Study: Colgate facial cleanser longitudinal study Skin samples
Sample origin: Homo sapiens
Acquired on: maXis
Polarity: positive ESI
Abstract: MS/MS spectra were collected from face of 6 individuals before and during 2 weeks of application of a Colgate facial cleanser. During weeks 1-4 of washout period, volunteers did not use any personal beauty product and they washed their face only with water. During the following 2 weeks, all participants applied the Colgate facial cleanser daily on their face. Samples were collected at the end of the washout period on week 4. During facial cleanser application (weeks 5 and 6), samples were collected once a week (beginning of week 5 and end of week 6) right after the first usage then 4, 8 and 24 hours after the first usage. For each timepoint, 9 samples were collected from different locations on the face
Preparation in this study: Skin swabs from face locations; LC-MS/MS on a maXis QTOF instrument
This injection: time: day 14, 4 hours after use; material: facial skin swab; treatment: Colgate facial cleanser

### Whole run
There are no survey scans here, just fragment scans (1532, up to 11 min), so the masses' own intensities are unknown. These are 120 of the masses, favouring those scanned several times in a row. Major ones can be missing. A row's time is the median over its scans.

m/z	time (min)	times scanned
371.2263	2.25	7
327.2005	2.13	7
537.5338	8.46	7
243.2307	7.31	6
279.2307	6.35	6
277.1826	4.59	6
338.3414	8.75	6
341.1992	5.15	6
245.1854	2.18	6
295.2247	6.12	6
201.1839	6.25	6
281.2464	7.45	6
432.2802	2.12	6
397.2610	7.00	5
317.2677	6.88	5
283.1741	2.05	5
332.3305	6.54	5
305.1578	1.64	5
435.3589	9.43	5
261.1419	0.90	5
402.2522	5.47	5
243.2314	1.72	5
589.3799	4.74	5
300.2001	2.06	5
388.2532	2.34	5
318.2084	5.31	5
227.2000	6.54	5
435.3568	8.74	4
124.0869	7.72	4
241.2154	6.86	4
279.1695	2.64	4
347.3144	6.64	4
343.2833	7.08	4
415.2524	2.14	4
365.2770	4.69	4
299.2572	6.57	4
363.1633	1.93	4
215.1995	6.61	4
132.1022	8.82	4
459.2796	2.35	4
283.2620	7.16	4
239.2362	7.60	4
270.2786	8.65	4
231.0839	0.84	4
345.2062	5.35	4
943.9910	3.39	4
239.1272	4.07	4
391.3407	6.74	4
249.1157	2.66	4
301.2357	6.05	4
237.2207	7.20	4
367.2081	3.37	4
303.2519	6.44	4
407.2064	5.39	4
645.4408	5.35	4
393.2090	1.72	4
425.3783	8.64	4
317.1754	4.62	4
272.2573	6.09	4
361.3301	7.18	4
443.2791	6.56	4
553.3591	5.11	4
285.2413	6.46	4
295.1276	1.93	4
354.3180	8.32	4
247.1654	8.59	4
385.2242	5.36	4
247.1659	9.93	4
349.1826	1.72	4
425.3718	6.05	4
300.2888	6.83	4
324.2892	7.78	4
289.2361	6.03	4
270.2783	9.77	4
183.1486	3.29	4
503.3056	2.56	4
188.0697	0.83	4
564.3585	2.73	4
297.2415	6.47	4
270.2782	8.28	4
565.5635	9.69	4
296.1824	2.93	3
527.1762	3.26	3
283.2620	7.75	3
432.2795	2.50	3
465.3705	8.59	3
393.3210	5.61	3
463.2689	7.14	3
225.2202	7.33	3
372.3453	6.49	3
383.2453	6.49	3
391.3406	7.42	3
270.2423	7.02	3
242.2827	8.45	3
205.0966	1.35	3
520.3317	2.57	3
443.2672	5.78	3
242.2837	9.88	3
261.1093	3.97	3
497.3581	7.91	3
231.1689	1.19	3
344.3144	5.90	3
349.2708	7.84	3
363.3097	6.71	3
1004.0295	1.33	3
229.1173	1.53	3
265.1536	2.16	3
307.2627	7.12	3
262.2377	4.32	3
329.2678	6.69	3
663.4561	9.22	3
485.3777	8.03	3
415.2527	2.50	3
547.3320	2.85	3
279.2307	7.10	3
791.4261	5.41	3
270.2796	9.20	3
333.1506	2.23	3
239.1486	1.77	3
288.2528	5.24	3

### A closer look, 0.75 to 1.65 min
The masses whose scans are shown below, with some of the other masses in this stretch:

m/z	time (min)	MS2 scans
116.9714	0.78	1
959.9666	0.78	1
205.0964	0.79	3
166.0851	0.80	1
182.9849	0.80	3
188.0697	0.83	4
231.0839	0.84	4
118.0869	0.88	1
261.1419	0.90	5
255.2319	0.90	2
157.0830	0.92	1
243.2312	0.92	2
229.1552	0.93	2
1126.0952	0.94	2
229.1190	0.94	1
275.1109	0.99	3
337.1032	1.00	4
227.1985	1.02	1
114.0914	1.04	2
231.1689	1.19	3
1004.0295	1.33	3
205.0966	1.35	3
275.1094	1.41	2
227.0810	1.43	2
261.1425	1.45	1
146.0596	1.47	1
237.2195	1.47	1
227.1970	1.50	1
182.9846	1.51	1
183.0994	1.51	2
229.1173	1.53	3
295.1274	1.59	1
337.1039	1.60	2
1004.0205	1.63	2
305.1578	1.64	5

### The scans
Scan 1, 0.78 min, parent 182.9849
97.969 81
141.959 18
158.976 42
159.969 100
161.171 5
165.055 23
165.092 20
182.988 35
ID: Reads as inorganic or metal-containing ion. Estimated probability 0.80.

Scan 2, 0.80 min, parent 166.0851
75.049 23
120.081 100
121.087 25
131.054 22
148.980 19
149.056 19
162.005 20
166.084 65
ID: Tentative formulas, best first: C9H12NO2+, score 0.82. The first would be C9H11NO2 as [M+H]+. Losses from the precursor: CH2O2 to 120.081. By mass alone: 120.081 C8H10N+.

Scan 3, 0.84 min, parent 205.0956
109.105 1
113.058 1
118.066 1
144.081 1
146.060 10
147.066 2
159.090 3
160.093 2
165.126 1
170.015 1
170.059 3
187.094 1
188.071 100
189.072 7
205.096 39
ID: Fragment formulas: 188.071 C11H10NO2+, 170.059 C11H8NO+, 146.060 C9H8NO+. [M+H]+, C11H12N2O2, NC(Cc1c[nH]c2ccccc12)C(=O)O, Tryptophan [level 2] The isomer O=C(O)CNCc1c[nH]c2ccccc12 fits about as well.

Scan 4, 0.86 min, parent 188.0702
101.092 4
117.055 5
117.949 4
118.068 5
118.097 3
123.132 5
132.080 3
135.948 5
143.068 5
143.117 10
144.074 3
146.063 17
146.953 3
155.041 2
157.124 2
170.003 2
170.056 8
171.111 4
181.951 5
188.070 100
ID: Elutes with scan 3, and the two masses fit one molecule, C11H12N2O2, as [M+H]+ there and [M+H-NH3]+ here. So this ion is probably C11H10NO2+.

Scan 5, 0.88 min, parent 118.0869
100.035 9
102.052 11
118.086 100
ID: Ion formula probably C5H12NO2+.

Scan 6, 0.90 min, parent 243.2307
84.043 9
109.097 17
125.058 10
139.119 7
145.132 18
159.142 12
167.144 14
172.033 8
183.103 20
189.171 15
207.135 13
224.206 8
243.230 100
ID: Ion formula probably C15H31O2+. This scan alone may not settle the call.

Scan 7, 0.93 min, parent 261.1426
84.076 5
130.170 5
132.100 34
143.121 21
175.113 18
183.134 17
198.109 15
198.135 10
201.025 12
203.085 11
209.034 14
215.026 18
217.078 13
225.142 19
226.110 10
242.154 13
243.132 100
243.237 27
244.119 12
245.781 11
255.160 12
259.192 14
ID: Losses from the precursor: H2O to 243.132, C5H7NO3 to 132.100.

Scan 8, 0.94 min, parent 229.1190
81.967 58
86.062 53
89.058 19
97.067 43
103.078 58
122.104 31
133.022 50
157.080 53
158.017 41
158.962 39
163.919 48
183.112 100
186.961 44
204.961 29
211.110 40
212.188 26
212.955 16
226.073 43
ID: Ion formula C10H17N2O4+; adduct and structure open. This scan alone may not settle the call.

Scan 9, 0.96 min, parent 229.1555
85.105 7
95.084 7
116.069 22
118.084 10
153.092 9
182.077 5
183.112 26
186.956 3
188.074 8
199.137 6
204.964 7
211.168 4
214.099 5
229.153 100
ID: Ion formula C11H21N2O3+; adduct and structure open. This scan alone may not settle the call.

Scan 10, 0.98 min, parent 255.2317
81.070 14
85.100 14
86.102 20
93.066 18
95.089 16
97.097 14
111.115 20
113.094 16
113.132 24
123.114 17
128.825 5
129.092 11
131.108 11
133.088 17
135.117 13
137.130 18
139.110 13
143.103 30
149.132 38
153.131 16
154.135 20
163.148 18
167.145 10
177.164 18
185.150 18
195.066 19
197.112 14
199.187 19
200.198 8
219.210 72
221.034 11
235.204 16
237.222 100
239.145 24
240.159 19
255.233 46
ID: Ion formula C16H31O2+; adduct and structure open. Much of the strong signal is not assigned to this ion.

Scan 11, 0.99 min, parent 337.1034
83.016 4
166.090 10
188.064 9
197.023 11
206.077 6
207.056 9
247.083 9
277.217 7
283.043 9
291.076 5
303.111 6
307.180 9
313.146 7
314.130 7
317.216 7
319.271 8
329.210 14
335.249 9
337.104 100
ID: Ion formula probably C18H18NaO5+. Another ion of the same compound would help confirm this.

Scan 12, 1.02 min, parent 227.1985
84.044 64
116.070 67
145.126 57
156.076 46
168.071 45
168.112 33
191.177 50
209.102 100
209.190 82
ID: Ion formula C14H27O2+; adduct and structure open. This scan alone may not settle the call. Much of the strong signal is not assigned to this ion.

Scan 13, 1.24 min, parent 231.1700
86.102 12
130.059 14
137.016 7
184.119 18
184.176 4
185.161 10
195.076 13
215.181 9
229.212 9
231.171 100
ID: Ion formula C11H23N2O3+; adduct and structure open. This scan alone may not settle the call.

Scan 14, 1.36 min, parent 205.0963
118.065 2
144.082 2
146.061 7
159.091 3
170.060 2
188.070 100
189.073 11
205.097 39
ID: Fragment formulas: 188.070 C11H10NO2+, 146.061 C9H8NO+. Likely Tryptophan, NC(Cc1c[nH]c2ccccc12)C(=O)O (C11H12N2O2, [M+H]+). Estimated probability 0.78. Class: Indoles and derivatives.
Ranked candidates for C11H12N2O2 [M+H]+:
- Tryptophan, NC(Cc1c[nH]c2ccccc12)C(=O)O (0.78)
- none of these (0.22)

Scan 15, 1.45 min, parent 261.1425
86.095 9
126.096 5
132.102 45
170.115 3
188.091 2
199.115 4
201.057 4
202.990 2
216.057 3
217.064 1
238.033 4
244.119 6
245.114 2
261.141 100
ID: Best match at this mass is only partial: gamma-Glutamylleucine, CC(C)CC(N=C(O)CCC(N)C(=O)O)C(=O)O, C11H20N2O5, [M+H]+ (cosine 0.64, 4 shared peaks). Tentative formulas, best first: C11H21N2O5+, score 0.76. The first would be C11H20N2O5 as [M+H]+. By mass alone: 86.095 C5H12N+.

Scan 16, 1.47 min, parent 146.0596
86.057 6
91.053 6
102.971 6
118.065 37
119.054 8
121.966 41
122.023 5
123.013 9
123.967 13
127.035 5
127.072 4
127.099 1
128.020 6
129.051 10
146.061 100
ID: Ion formula C9H8NO+; adduct and structure open.

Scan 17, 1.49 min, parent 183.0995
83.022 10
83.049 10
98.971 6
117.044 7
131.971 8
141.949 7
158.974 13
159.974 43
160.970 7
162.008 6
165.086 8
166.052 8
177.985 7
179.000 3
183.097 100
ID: Reads as inorganic or metal-containing ion. This scan alone may not settle the call. Estimated probability 0.66.

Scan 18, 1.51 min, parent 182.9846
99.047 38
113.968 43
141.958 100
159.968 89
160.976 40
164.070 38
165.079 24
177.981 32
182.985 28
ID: Reads as inorganic or metal-containing ion. Estimated probability 0.80.

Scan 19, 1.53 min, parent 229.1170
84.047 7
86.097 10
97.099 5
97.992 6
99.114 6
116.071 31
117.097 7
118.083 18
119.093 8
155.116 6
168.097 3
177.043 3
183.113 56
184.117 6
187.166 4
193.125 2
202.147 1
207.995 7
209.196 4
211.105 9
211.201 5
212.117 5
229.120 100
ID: Tentatively Pyroglutamylvaline, CC(C)C(NC(=O)C1CCC(=O)N1)C(=O)O or a related isomer (C10H16N2O4, [M+H]+). This scan alone may not settle the call. Estimated probability 0.56.

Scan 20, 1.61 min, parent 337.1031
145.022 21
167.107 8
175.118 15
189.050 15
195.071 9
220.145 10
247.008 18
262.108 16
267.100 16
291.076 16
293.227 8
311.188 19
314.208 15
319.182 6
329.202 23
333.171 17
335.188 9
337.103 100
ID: Ion formula probably C18H18NaO5+. Another ion of the same compound would help confirm this. Much of the strong signal is not assigned to this ion.

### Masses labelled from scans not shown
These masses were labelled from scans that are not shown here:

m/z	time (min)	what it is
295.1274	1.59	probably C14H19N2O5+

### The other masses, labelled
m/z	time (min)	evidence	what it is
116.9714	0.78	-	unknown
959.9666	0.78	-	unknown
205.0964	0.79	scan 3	putatively Tryptophan or an isomer, C11H12N2O2 [M+H]+
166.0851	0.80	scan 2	unknown
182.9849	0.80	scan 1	probably an inorganic or metal-containing ion
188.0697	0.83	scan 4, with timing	probably [M+H-NH3]+ of the molecule that gives 205.0964 (putatively Tryptophan or an isomer)
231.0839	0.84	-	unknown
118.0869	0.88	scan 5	tentatively C5H12NO2+
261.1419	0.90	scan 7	unknown
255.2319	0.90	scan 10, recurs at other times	probably C16H31O2+ (the spectrum may be mixed) (perhaps background, or a peak's tail)
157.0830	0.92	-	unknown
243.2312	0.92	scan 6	tentatively C15H31O2+
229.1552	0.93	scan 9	probably C11H21N2O3+
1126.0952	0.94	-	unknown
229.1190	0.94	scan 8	probably C10H17N2O4+
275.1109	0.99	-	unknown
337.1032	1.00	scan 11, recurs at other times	tentatively C18H18NaO5+ (perhaps background, or a peak's tail)
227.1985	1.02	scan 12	probably C14H27O2+ (the spectrum may be mixed)
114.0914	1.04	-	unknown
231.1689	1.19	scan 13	probably C11H23N2O3+
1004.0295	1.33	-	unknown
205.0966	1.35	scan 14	likely Tryptophan, C11H12N2O2 [M+H]+
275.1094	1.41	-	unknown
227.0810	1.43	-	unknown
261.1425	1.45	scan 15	unknown
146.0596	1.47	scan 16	probably C9H8NO+
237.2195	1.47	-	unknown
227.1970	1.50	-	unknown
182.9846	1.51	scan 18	probably an inorganic or metal-containing ion
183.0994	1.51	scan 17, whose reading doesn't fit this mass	unknown
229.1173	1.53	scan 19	tentatively Pyroglutamylvaline or an isomer, C10H16N2O4 [M+H]+
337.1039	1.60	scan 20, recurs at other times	tentatively C18H18NaO5+ (the spectrum may be mixed) (perhaps background, or a peak's tail)
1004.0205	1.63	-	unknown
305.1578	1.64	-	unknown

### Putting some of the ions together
- At 0.79 min, 2 masses probably come from one molecule, putatively Tryptophan or an isomer (C11H12N2O2): 205.0964 [M+H]+ and 188.0697 [M+H-NH3]+.